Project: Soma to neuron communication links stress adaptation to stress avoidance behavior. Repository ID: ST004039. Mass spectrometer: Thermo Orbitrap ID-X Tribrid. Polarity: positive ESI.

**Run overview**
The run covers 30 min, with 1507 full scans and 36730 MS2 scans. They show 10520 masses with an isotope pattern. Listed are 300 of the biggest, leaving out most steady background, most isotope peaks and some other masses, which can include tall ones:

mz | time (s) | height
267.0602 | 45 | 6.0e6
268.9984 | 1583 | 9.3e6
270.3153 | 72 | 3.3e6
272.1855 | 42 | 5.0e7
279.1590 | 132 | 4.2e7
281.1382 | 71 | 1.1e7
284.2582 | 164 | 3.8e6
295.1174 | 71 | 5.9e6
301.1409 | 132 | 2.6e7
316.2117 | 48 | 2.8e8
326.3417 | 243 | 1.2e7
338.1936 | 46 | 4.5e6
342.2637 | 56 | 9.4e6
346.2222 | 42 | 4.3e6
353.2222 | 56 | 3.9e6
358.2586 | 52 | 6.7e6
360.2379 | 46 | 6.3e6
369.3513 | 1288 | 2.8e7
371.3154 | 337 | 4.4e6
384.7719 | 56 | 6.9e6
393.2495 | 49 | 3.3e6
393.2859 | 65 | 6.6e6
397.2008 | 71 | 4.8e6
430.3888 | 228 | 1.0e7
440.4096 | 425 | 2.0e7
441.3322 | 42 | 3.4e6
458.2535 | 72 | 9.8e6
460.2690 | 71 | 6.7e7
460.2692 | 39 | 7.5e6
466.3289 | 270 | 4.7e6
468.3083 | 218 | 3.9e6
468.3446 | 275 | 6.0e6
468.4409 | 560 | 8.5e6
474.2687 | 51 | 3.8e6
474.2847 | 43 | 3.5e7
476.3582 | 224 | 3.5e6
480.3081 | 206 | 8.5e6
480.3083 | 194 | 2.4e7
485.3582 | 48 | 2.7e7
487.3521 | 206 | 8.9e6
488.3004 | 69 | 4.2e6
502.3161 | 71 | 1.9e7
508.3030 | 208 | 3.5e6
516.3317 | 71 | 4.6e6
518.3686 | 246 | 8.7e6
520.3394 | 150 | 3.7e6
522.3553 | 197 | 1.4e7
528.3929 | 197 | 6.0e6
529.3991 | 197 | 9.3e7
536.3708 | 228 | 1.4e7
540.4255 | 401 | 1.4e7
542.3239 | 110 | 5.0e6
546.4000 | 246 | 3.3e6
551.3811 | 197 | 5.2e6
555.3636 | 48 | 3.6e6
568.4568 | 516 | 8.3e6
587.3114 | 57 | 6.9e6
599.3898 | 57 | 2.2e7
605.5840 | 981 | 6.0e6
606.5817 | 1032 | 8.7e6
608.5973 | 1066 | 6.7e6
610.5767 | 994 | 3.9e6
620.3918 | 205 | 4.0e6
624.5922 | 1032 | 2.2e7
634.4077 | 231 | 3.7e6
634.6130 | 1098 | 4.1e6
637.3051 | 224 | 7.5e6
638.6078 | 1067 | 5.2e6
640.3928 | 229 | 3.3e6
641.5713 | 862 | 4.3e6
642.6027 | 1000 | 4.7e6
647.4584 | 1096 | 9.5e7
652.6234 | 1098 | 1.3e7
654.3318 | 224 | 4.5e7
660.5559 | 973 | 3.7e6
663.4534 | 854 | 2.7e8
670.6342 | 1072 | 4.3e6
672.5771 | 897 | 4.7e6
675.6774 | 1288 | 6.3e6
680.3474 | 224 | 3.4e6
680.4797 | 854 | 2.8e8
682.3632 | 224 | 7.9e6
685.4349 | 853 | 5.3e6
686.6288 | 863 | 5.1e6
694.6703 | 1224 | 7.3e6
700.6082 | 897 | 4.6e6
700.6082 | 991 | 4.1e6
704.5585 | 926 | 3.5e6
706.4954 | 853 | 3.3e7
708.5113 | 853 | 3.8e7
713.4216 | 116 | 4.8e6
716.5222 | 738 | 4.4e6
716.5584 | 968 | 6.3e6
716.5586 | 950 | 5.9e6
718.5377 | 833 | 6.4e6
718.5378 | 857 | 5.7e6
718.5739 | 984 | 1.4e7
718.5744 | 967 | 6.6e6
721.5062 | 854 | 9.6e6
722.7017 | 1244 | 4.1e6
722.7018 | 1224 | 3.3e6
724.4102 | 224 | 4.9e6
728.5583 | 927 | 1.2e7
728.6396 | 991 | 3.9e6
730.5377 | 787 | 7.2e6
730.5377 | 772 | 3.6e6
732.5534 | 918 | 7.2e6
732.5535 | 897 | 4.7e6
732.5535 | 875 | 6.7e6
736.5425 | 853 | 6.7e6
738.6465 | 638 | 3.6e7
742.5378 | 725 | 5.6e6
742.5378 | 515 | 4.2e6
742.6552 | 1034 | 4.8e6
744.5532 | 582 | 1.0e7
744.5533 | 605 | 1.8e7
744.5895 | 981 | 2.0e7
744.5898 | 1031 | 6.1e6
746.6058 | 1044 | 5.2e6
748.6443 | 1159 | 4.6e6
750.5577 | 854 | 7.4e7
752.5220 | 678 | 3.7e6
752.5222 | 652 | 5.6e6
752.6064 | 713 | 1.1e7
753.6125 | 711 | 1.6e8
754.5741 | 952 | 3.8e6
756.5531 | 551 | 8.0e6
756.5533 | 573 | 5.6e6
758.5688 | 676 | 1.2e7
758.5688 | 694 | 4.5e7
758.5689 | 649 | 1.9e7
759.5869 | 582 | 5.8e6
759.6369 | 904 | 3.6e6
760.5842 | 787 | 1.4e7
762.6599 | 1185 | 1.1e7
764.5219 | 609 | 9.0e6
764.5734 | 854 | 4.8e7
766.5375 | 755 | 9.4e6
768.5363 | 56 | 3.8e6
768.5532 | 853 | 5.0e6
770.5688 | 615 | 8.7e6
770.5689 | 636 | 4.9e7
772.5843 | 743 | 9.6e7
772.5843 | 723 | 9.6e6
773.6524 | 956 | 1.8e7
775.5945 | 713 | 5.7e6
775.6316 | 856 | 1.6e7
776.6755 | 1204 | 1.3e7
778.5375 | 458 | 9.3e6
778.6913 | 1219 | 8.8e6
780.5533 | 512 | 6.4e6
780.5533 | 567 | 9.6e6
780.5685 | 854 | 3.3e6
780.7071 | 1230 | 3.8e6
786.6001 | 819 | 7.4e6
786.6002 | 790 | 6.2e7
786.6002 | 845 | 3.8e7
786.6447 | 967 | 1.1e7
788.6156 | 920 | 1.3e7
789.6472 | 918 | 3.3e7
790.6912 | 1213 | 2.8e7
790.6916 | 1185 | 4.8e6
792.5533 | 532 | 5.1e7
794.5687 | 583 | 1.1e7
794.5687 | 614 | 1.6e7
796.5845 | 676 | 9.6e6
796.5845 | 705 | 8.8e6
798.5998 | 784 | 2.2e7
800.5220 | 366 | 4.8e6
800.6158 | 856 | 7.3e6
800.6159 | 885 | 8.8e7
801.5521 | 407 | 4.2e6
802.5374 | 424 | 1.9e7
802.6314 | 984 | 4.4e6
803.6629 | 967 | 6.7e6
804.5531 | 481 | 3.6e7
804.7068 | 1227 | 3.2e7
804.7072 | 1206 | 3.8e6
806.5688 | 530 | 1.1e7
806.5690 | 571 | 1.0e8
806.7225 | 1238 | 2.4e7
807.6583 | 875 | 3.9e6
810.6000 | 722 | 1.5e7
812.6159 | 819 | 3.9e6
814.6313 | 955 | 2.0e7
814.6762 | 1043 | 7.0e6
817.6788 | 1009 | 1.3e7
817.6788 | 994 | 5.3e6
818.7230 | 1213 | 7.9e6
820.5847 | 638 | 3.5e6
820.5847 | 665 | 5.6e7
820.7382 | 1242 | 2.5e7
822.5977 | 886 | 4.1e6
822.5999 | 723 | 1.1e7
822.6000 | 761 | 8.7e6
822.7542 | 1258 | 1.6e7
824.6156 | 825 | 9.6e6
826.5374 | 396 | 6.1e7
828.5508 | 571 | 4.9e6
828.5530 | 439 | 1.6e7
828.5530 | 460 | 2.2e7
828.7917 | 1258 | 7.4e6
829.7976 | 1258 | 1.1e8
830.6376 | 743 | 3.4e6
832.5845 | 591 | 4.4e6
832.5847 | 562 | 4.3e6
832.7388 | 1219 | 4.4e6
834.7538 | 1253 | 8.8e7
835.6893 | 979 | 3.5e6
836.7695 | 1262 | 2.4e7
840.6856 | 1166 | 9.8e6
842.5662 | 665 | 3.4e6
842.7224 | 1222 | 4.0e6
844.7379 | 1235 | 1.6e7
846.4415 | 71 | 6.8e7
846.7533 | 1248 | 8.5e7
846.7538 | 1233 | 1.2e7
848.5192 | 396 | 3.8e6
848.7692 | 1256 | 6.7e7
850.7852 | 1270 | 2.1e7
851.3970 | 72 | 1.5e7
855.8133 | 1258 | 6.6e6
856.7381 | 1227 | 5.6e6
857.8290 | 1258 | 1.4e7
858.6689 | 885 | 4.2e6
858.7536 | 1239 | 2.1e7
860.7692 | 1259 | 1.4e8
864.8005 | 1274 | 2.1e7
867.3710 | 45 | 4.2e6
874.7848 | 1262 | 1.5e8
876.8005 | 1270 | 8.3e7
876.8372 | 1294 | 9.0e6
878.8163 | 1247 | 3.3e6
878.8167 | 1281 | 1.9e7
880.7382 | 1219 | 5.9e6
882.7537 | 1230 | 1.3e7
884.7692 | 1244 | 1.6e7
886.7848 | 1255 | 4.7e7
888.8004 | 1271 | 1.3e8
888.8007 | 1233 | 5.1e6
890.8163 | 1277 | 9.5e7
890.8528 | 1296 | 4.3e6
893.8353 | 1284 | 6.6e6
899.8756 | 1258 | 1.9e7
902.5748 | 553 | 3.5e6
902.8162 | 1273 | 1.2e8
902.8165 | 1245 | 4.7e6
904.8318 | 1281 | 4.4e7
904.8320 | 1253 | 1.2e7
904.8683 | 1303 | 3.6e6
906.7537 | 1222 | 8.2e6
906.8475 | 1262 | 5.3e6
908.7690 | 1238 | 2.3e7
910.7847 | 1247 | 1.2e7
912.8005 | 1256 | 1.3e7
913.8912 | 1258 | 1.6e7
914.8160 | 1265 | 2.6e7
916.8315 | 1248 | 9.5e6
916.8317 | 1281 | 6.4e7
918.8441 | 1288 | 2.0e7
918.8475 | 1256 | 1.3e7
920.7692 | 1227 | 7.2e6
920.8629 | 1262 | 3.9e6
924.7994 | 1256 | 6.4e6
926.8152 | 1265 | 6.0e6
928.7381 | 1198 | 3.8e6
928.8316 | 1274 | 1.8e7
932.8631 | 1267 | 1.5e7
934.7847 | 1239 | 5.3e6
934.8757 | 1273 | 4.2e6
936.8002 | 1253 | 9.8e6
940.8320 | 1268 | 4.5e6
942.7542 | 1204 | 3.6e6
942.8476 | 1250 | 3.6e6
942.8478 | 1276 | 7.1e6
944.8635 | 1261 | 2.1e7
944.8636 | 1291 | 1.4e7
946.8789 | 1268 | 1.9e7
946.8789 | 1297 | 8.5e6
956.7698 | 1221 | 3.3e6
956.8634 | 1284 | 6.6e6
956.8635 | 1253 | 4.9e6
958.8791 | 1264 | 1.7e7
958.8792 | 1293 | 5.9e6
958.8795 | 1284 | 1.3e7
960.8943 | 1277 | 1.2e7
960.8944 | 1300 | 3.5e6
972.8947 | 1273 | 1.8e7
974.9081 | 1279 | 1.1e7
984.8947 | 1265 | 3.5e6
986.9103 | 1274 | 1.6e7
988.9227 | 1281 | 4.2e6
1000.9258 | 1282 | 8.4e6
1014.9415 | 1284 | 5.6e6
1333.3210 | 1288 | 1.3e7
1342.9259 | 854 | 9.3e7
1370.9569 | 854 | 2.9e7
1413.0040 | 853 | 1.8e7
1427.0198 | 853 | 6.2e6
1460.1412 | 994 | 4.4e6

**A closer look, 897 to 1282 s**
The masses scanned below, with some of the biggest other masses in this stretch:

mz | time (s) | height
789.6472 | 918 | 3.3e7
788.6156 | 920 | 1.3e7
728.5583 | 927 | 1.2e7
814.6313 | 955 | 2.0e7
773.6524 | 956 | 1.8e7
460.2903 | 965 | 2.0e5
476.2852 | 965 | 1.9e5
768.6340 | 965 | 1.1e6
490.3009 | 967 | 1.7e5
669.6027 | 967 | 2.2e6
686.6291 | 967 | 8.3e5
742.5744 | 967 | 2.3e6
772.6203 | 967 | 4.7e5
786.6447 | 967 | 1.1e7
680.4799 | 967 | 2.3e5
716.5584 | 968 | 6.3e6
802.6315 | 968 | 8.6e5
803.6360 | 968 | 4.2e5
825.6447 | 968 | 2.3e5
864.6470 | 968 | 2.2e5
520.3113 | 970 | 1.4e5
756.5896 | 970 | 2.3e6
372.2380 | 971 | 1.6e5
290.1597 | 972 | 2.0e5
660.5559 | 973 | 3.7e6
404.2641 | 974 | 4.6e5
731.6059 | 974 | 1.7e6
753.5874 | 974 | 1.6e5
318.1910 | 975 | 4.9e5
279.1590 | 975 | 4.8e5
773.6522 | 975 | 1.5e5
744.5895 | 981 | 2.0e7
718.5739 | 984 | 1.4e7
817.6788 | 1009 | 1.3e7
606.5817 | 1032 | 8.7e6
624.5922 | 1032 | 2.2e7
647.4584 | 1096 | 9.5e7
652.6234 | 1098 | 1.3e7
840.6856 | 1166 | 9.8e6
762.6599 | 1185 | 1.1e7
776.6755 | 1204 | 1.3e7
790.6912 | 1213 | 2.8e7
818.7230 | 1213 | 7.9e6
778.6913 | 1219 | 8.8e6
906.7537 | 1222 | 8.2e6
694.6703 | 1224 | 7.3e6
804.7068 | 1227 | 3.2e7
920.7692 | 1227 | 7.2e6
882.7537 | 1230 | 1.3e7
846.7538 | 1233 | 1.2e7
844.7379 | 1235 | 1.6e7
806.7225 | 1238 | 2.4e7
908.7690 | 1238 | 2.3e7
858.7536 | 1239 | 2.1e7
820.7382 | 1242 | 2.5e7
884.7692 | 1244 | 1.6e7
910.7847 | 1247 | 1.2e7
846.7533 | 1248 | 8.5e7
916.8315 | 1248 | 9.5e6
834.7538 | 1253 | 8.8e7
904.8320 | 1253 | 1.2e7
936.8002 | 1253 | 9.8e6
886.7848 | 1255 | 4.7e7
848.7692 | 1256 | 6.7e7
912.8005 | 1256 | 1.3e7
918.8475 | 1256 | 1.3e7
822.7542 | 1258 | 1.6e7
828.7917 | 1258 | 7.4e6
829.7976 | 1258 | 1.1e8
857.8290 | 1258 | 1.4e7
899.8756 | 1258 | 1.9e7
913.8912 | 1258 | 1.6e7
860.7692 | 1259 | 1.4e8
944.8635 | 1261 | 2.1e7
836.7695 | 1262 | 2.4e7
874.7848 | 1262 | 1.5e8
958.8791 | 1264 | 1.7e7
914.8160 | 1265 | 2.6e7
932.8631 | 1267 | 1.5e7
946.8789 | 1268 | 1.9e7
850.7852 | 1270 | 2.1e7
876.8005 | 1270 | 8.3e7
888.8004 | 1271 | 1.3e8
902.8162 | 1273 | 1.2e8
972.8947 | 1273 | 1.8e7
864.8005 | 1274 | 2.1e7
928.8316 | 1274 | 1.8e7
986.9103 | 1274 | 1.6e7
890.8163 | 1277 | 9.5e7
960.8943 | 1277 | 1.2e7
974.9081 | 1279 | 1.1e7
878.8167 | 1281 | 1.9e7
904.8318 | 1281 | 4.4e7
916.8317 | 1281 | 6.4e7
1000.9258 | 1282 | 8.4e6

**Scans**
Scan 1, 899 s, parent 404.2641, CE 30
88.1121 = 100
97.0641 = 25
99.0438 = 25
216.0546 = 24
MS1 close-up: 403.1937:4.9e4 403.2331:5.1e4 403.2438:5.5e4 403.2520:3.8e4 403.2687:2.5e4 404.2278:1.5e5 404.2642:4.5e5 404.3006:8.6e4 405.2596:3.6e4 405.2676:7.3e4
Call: Best ion formula, uncertain: C20H38NO7+. This scan alone may not settle the call. (p = 0.88).
Annotated peaks:
m/z 99.0438 C5H7O2+
m/z 97.0641 C6H9O+
m/z 88.1121 C5H14N+

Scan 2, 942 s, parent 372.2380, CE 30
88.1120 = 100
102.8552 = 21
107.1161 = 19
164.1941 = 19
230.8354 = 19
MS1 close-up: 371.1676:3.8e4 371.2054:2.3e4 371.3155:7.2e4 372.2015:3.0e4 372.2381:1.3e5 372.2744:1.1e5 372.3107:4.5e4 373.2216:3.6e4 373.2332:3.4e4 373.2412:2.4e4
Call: By mass alone: 88.1120 C5H14N+. The spectrum may be mixed.

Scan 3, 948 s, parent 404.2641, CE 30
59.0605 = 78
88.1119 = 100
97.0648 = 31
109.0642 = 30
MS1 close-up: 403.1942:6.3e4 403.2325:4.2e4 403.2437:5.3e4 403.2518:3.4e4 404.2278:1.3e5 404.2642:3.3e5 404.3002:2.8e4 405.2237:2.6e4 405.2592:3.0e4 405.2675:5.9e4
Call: Best ion formula, uncertain: C20H38NO7+. This scan alone may not settle the call. (p = 0.85).
Annotated peaks:
m/z 109.0642 C7H9O+
m/z 97.0648 C6H9O+
m/z 88.1119 C5H14N+

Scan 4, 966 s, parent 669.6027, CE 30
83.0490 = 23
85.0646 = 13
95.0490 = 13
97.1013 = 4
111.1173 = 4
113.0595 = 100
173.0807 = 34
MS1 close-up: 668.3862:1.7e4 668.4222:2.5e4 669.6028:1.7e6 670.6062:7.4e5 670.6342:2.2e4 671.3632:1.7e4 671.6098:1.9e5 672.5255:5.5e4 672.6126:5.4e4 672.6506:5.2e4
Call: Likely formula C41H80O6 ([M+H]+, ion C41H81O6+). (p = 0.78).
Annotated peaks:
m/z 173.0807 C8H13O4+
m/z 113.0595 C6H9O2+
m/z 95.0490 C6H7O+
m/z 85.0646 C5H9O+
m/z 83.0490 C5H7O+

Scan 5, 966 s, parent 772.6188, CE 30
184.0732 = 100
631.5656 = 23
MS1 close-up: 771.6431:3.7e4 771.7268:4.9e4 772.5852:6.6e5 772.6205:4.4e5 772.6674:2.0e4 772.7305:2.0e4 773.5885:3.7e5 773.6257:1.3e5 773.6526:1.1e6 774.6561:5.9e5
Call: Lipid PC O-36:2 (C44H86NO7P, [M+H]+); chains and positions are not fixed. (p = 0.98).
Annotated peaks:
m/z 631.5656 C41H75O4+
m/z 184.0732 C5H15NO4P+

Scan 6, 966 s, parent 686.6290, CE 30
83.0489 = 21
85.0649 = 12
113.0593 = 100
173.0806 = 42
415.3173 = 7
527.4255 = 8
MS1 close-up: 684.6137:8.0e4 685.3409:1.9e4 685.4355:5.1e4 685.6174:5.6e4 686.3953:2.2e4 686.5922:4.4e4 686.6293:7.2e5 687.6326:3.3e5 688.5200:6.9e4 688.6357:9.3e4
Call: Comes out with scan 4, and together they fit one molecule, C41H80O6, as [M+H]+ there and [M+NH4]+ here. The ion is then C41H84NO6+.
Annotated peaks:
m/z 173.0806 C8H13O4+
m/z 113.0593 C6H9O2+
m/z 85.0649 C5H9O+
m/z 83.0489 C5H7O+

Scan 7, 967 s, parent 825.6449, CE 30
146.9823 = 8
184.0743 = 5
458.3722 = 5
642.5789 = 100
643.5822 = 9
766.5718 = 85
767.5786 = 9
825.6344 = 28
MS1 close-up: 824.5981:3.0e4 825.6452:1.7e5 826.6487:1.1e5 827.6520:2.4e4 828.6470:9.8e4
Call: Lipid SM 40:1;O3 (C45H91N2O7P, [M+Na]+); chains and positions are not fixed. (p = 0.97).
Annotated peaks:
m/z 825.6344 precursor
m/z 766.5718 C42H82NNaO7P+ (C3H9N lost)
m/z 642.5789 C40H77NNaO3+
m/z 458.3722 C24H54NNaO3P+
m/z 146.9823 C2H5NaO4P+

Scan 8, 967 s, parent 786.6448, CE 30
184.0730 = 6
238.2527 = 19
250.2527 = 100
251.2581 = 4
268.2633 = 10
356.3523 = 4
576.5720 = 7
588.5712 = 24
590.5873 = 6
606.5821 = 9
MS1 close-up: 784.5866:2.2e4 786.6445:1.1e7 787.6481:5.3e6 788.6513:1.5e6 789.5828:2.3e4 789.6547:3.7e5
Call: Lipid HexCer 39:1;O3 (C45H87NO9, [M+H]+); chains and positions are not fixed. (p = 0.96).
Annotated peaks:
m/z 606.5821 C39H76NO3+
m/z 590.5873 C39H76NO2+
m/z 588.5712 C39H74NO2+
m/z 576.5720 C38H74NO2+
m/z 268.2633 C17H34NO+
m/z 250.2527 C17H32N+
m/z 238.2527 C16H32N+

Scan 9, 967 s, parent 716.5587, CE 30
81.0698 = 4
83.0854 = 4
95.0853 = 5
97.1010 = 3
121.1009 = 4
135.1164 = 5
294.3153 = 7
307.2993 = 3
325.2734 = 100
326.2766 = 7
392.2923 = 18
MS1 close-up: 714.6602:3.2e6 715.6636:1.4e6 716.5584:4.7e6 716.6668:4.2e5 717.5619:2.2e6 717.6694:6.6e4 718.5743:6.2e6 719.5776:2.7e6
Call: Composition C40H79NO7P+; not identified further. (p = 0.99).
Annotated peaks:
m/z 392.2923 C20H43NO4P+
m/z 325.2734 C20H37O3+
m/z 294.3153 C20H40N+
m/z 135.1164 C10H15+
m/z 121.1009 C9H13+
m/z 95.0853 C7H11+
m/z 83.0854 C6H11+

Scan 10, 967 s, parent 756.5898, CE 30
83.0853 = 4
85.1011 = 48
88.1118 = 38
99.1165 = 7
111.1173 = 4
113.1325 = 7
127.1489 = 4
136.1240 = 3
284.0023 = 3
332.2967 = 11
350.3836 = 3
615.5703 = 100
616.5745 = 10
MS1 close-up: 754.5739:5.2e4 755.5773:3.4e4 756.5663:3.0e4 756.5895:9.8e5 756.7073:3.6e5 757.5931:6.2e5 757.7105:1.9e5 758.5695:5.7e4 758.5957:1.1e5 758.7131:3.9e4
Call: Likely formula C43H82NO7P ([M+H]+, ion C43H83NO7P+). (p = 0.99). Likely class: Glycerophospholipids.
Annotated peaks:
m/z 615.5703 C41H75O3+
m/z 113.1325 C8H17+
m/z 99.1165 C7H15+
m/z 88.1118 C5H14N+
m/z 85.1011 C6H13+

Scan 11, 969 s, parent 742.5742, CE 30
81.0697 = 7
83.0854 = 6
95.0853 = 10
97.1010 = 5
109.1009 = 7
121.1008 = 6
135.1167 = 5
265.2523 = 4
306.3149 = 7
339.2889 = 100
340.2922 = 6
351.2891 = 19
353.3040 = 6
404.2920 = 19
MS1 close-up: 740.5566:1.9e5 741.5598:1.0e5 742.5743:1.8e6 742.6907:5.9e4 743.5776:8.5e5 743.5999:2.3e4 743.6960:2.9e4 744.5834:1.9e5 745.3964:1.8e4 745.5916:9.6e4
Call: Best ion formula, uncertain: C42H81NO7P+.
Annotated peaks:
m/z 404.2920 C21H43NO4P+
m/z 353.3040 C22H41O3+
m/z 351.2891 C22H39O3+
m/z 339.2889 C21H39O3+
m/z 306.3149 C21H40N+
m/z 135.1167 C10H15+
m/z 121.1008 C9H13+
m/z 109.1009 C8H13+
m/z 97.1010 C7H13+
m/z 95.0853 C7H11+
m/z 83.0854 C6H11+
m/z 81.0697 C6H9+

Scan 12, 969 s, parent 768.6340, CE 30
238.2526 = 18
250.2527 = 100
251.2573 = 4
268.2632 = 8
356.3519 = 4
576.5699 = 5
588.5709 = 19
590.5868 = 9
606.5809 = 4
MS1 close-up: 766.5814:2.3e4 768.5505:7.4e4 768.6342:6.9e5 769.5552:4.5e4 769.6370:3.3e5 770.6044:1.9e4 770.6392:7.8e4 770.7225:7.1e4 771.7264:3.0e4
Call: Appears at about the same time as scan 8, and the two masses fit one molecule, C45H87NO9, as [M+H]+ there and [M+H-H2O]+ here. That would make the ion C45H86NO8+.
Annotated peaks:
m/z 606.5809 C39H76NO3+
m/z 590.5868 C39H76NO2+
m/z 588.5709 C39H74NO2+
m/z 576.5699 C38H74NO2+
m/z 268.2632 C17H34NO+
m/z 250.2527 C17H32N+
m/z 238.2526 C16H32N+

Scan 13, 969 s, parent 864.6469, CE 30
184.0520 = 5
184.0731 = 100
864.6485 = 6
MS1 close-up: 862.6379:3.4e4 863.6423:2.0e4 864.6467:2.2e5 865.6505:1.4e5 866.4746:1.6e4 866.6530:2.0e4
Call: Level 3: PC 42:5 | C50H90NO8P | [M+H]+.
Annotated peaks:
m/z 864.6485 precursor
m/z 184.0731 C5H15NO4P+

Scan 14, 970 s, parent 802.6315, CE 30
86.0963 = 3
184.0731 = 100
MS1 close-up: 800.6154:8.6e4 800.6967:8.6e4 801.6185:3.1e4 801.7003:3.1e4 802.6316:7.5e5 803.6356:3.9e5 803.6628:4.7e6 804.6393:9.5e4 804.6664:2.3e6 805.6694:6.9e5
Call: Lipid PC 37:1 (C45H88NO8P, [M+H]+); chains and positions are not fixed. (p = 1.00).
Annotated peaks:
m/z 184.0731 C5H15NO4P+

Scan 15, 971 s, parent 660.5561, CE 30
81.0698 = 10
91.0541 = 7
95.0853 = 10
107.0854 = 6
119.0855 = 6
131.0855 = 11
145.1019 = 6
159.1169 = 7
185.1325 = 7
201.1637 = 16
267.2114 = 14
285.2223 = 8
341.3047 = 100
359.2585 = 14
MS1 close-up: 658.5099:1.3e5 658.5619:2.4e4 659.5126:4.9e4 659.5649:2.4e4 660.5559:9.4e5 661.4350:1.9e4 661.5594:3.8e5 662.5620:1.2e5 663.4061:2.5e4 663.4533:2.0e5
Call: Likely formula C41H70O5 ([M+NH4]+, ion C41H74NO5+). (p = 1.00). Likely class: Glycerolipids.
Annotated peaks:
m/z 359.2585 C23H35O3+
m/z 341.3047 C21H41O3+
m/z 201.1637 C15H21+
m/z 185.1325 C14H17+
m/z 159.1169 C12H15+
m/z 145.1019 C11H13+
m/z 131.0855 C10H11+
m/z 119.0855 C9H11+
m/z 107.0854 C8H11+
m/z 95.0853 C7H11+
m/z 91.0541 C7H7+
m/z 81.0698 C6H9+

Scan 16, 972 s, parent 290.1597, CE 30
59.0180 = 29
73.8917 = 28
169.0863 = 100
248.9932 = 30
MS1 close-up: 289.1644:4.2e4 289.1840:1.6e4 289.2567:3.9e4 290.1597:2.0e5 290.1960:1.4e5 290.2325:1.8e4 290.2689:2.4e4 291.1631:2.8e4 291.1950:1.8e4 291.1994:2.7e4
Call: Best ion formula, uncertain: C13H24NO6+. (p = 0.66).
Annotated peaks:
m/z 169.0863 C9H13O3+

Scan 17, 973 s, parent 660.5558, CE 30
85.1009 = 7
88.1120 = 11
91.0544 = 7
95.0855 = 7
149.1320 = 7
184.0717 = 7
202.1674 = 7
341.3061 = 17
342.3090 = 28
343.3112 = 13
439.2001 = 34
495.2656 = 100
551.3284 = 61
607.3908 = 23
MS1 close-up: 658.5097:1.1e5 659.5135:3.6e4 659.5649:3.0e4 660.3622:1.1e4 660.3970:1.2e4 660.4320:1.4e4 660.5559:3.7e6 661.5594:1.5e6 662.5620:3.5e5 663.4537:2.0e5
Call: Best ion formula, uncertain: C41H74NO5+. Much of the strong signal is not assigned to this ion.

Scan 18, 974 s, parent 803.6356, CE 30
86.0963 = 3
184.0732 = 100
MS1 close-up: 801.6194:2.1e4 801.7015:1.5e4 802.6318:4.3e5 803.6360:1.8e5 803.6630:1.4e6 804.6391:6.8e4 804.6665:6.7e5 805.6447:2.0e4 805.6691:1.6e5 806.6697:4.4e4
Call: Probably PC 37:1, C45H88NO8P, as [M+H]+. What was isolated is the M+1 isotope of that ion. (p = 0.77) The spectrum may be mixed.

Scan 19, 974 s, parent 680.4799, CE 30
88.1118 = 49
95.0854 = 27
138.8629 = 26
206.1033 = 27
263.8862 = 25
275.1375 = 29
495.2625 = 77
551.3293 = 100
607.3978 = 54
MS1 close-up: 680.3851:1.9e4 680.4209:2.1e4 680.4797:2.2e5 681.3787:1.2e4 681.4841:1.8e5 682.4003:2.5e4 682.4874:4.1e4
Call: Best ion formula, uncertain: C42H67NO4P+.

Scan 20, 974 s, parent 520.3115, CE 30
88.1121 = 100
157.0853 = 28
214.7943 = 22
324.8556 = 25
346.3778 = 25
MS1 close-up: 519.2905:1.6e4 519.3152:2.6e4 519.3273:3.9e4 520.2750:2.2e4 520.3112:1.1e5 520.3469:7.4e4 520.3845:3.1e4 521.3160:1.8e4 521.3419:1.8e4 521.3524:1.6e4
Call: Formula candidates: C25H46NO10+ 0.44. By mass alone: 157.0853 C8H13O3+, 88.1121 C5H14N+. The spectrum may be mixed.

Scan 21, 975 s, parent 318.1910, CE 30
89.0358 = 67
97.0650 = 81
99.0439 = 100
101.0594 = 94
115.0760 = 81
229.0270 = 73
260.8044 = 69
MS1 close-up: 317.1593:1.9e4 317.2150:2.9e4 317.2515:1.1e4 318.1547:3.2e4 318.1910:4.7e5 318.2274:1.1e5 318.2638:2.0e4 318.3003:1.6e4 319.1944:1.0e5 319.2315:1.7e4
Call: Best ion formula, uncertain: C15H28NO6+. This scan alone may not settle the call. (p = 0.89).
Annotated peaks:
m/z 115.0760 C6H11O2+
m/z 101.0594 C5H9O2+
m/z 99.0439 C5H7O2+
m/z 97.0650 C6H9O+

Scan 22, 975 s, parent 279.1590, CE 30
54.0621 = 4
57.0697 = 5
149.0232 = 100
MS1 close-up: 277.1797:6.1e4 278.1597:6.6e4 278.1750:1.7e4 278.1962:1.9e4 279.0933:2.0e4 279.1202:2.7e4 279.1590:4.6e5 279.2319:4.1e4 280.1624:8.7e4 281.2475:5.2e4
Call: [M+H]+ of C16H22O4; a weak lead is Dibutyl phthalate, CCCCOC(=O)c1ccccc1C(=O)OCCCC or something close to it. (p = 0.52). Likely class: Benzene and substituted derivatives.
Candidates for C16H22O4 [M+H]+, with the chance of each:
Dibutyl phthalate, CCCCOC(=O)c1ccccc1C(=O)OCCCC 0.32
Diisobutyl phthalate, CC(C)COC(=O)c1ccccc1C(=O)OCC(C)C 0.10
Octyl hydrogen phthalate, CCCCCCCCOC(=O)c1ccccc1C(=O)O 0.06
not listed 0.52
Annotated peaks:
m/z 149.0232 C8H5O3+
m/z 57.0697 C4H9+

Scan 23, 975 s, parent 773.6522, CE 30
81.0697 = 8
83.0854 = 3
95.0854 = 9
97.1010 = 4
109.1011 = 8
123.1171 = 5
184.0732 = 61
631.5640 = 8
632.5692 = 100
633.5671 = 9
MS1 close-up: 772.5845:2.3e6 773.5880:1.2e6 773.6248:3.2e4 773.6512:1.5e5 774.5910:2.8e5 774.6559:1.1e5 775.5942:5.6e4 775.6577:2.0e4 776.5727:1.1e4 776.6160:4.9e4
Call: Composition C44H90N2O6P+; not identified further. The spectrum may be mixed.

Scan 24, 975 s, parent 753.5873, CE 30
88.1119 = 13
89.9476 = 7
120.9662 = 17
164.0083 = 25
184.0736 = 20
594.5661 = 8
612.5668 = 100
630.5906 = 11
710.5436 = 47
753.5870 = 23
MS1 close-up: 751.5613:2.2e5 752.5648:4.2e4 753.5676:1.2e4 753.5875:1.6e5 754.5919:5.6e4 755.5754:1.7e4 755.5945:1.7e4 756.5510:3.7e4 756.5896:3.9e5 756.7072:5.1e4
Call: Composition C41H83N2NaO6P+; not identified further. (p = 0.94). Likely class: Organic phosphoric acids and derivatives.
Annotated peaks:
m/z 753.5870 precursor
m/z 710.5436 C39H78NNaO6P+ (C2H5N lost)
m/z 612.5668 C39H75NNaO2+
m/z 164.0083 C2H8NNaO4P+
m/z 88.1119 C5H14N+

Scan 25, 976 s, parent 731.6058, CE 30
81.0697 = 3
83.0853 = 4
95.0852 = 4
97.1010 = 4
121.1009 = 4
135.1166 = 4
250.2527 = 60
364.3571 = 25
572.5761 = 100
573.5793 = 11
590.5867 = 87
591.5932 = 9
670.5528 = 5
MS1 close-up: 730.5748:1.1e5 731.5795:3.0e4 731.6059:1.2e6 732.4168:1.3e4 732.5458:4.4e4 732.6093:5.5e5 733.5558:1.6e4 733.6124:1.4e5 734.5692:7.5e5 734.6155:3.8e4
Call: Composition C41H84N2O6P+; not identified further. (p = 1.00). Likely class: Organic phosphoric acids and derivatives.
Annotated peaks:
m/z 670.5528 C39H77NO5P+ (C2H7NO lost)
m/z 590.5867 C39H76NO2+
m/z 572.5761 C39H74NO+
m/z 364.3571 C24H46NO+
m/z 250.2527 C17H32N+
m/z 95.0852 C7H11+

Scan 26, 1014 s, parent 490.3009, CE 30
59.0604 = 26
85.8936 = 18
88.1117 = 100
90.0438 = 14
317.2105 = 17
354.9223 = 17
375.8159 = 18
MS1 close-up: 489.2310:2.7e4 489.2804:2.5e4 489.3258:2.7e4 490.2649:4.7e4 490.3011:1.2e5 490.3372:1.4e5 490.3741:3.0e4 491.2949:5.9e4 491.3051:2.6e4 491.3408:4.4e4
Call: By mass alone: 88.1117 C5H14N+, 59.0604 C2H7N2+. The spectrum may be mixed.

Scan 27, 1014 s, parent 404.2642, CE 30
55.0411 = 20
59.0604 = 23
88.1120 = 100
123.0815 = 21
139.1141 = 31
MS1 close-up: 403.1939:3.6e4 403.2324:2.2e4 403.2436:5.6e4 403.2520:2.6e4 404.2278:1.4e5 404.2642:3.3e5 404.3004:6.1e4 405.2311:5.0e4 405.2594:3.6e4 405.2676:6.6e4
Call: Best ion formula, uncertain: C20H38NO7+. This scan alone may not settle the call. (p = 0.81).
Annotated peaks:
m/z 88.1120 C5H14N+

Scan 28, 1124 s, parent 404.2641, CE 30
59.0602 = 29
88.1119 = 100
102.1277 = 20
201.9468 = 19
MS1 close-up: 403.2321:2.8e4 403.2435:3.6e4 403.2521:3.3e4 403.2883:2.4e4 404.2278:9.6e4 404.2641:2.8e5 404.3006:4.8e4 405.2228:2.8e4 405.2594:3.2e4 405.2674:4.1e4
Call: Best ion formula, uncertain: C20H38NO7+. This scan alone may not settle the call. (p = 0.88).
Annotated peaks:
m/z 102.1277 C6H16N+
m/z 88.1119 C5H14N+

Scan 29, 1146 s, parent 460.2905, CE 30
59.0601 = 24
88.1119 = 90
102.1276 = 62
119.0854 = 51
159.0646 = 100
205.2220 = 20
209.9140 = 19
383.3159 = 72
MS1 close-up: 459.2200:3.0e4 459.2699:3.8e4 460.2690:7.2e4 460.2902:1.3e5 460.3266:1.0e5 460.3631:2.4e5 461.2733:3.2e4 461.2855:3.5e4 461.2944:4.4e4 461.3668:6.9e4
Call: By mass alone: 159.0646 C7H11O4+, 119.0854 C9H11+, 102.1276 C6H16N+, 88.1119 C5H14N+, 59.0601 C2H7N2+. The spectrum may be mixed.

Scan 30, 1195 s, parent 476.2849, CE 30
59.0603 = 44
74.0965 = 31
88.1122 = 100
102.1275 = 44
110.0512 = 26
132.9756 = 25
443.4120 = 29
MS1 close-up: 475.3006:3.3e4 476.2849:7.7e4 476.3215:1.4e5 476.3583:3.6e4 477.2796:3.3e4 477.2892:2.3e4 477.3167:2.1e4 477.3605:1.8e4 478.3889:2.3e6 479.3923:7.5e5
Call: By mass alone: 102.1275 C6H16N+, 88.1122 C5H14N+, 74.0965 C4H12N+, 59.0603 C2H7N2+. The spectrum may be mixed.

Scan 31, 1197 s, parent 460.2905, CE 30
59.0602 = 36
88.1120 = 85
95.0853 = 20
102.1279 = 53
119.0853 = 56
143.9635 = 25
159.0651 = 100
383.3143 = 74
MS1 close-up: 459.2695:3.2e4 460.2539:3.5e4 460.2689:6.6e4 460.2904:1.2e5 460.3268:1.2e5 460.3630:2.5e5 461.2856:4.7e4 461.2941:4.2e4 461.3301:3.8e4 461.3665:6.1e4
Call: By mass alone: 159.0651 C7H11O4+, 119.0853 C9H11+, 102.1279 C6H16N+, 95.0853 C7H11+, 88.1120 C5H14N+, 59.0602 C2H7N2+. The spectrum may be mixed.

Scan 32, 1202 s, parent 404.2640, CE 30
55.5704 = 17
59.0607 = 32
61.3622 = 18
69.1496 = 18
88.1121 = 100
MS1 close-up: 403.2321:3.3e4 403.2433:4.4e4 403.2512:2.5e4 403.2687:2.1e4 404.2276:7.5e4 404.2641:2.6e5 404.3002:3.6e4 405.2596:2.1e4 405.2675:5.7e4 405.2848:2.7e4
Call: Best ion formula, uncertain: C20H38NO7+. This scan alone may not settle the call. (p = 0.86).
Annotated peaks:
m/z 88.1121 C5H14N+

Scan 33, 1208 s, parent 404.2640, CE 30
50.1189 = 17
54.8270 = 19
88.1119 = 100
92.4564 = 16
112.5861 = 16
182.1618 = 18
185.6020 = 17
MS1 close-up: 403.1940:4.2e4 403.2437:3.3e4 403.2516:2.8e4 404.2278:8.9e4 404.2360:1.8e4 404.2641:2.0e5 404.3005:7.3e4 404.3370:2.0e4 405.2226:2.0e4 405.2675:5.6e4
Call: Best ion formula, uncertain: C20H38NO7+. This scan alone may not settle the call. Much of the strong signal is not assigned to this ion.

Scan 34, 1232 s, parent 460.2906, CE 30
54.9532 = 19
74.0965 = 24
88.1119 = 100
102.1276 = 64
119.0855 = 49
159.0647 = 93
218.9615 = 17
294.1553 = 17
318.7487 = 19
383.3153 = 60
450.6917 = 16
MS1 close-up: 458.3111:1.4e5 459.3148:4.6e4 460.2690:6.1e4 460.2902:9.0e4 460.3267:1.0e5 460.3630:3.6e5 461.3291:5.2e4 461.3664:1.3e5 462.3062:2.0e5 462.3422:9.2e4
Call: Formula candidates: C23H42NO8+ 0.52. Assuming C23H42NO8+: assigned product ions: 159.0647 C7H11O4+, 119.0855 C9H11+. The spectrum may be mixed.

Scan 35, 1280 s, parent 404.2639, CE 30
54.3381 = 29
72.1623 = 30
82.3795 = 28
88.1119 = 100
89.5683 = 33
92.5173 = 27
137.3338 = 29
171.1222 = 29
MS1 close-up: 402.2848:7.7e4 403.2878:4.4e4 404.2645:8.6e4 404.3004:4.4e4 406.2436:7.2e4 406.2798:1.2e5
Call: Best ion formula, uncertain: C20H38NO7+. This scan alone may not settle the call. Much of the strong signal is not assigned to this ion.

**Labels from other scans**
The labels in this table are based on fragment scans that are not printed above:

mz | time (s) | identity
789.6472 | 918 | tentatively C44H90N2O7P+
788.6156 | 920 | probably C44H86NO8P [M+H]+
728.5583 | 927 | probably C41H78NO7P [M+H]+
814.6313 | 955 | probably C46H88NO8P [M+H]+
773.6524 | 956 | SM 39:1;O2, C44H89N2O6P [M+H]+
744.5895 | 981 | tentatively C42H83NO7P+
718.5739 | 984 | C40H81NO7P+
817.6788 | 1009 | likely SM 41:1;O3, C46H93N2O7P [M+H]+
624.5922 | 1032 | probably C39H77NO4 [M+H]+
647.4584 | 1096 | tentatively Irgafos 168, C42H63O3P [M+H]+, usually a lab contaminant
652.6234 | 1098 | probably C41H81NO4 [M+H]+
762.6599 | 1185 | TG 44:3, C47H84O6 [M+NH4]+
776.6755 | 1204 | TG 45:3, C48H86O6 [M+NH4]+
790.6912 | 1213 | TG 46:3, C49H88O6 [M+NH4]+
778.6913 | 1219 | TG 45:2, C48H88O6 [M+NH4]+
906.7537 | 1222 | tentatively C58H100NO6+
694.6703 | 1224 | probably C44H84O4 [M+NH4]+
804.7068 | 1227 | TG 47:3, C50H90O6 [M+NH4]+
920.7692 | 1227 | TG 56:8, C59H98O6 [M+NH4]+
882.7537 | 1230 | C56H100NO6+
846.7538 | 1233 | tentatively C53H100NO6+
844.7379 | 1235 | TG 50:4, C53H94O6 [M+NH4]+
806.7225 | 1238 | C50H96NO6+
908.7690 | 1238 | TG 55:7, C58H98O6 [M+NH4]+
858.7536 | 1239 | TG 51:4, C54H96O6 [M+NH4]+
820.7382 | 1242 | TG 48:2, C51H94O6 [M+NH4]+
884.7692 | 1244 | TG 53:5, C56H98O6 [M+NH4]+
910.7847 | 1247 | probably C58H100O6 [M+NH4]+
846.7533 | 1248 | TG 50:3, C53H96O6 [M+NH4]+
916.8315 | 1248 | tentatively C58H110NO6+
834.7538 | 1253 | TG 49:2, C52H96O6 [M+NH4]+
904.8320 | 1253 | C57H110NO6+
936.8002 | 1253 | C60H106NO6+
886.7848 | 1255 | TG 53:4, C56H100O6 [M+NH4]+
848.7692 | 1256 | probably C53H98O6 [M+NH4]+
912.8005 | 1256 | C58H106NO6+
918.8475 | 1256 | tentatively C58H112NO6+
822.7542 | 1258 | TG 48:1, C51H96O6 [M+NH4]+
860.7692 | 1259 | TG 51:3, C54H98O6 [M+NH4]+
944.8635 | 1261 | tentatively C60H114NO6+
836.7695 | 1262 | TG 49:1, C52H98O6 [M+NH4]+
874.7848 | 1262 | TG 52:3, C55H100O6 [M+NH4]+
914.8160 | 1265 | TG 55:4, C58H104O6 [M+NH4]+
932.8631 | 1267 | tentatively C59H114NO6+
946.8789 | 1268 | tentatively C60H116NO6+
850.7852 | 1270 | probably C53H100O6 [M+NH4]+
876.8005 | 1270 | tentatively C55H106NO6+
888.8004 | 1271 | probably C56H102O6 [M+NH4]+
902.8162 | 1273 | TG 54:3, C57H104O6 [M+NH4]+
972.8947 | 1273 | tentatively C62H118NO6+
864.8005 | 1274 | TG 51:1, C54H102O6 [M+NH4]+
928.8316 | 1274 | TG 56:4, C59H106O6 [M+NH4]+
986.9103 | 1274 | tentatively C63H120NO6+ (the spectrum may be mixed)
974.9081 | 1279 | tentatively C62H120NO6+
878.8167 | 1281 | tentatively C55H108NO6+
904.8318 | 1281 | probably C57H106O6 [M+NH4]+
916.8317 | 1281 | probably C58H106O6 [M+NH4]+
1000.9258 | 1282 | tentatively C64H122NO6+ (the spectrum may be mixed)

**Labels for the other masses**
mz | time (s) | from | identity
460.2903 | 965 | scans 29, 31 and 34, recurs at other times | no label (perhaps background, or a peak's tail)
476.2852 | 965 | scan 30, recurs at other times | no label (perhaps background, or a peak's tail)
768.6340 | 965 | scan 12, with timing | probably [M+H-H2O]+ of the molecule that gives 786.6447 (HexCer 39:1;O3)
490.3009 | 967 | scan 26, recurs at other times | no label (perhaps background, or a peak's tail)
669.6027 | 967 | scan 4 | probably C41H80O6 [M+H]+
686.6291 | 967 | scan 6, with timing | probably [M+NH4]+ of the molecule that gives 669.6027 (C41H80O6)
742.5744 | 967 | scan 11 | tentatively C42H81NO7P+
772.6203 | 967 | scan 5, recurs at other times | PC O-36:2, C44H86NO7P [M+H]+ (perhaps background, or a peak's tail)
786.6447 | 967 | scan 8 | HexCer 39:1;O3, C45H87NO9 [M+H]+
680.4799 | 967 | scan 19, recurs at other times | tentatively C42H67NO4P+ (perhaps background, or a peak's tail)
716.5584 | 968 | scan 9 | C40H79NO7P+
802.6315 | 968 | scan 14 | PC 37:1, C45H88NO8P [M+H]+
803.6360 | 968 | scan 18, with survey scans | probably an isotope peak of 802.6315
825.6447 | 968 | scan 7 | SM 40:1;O3, C45H91N2O7P [M+Na]+
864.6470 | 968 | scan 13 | PC 42:5, C50H90NO8P [M+H]+
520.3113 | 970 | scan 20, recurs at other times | no label (perhaps background, or a peak's tail)
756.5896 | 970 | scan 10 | probably C43H82NO7P [M+H]+
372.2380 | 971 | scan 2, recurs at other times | no label (perhaps background, or a peak's tail)
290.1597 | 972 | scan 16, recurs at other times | tentatively C13H24NO6+ (perhaps background, or a peak's tail)
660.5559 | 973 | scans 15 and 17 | probably C41H70O5 [M+NH4]+
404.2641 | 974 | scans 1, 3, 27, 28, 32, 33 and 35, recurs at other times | tentatively C20H38NO7+ (perhaps background, or a peak's tail)
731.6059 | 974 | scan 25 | C41H84N2O6P+
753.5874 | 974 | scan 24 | C41H83N2NaO6P+
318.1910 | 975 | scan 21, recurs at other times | tentatively C15H28NO6+ (perhaps background, or a peak's tail)
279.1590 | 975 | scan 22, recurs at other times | tentatively Dibutyl phthalate or an isomer, C16H22O4 [M+H]+, usually a lab contaminant (perhaps background, or a peak's tail)
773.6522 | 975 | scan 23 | probably C44H90N2O6P+ (the spectrum may be mixed)
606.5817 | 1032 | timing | probably [M+H-H2O]+ of the molecule that gives 624.5922 (C39H77NO4)
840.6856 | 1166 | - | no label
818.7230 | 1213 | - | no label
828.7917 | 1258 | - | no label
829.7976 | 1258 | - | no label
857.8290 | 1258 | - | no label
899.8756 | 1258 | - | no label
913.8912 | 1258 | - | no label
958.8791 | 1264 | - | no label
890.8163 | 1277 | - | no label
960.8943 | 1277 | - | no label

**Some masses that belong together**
- At 967 s, 2 masses probably come from one molecule, HexCer 39:1;O3 (C45H87NO9): 786.6447 [M+H]+ and 768.6340 [M+H-H2O]+.
- At 967 s, 2 masses probably come from one molecule, C41H80O6: 669.6027 [M+H]+ and 686.6291 [M+NH4]+.
- At 1032 s, 2 masses probably come from one molecule, C39H77NO4: 624.5922 [M+H]+ and 606.5817 [M+H-H2O]+.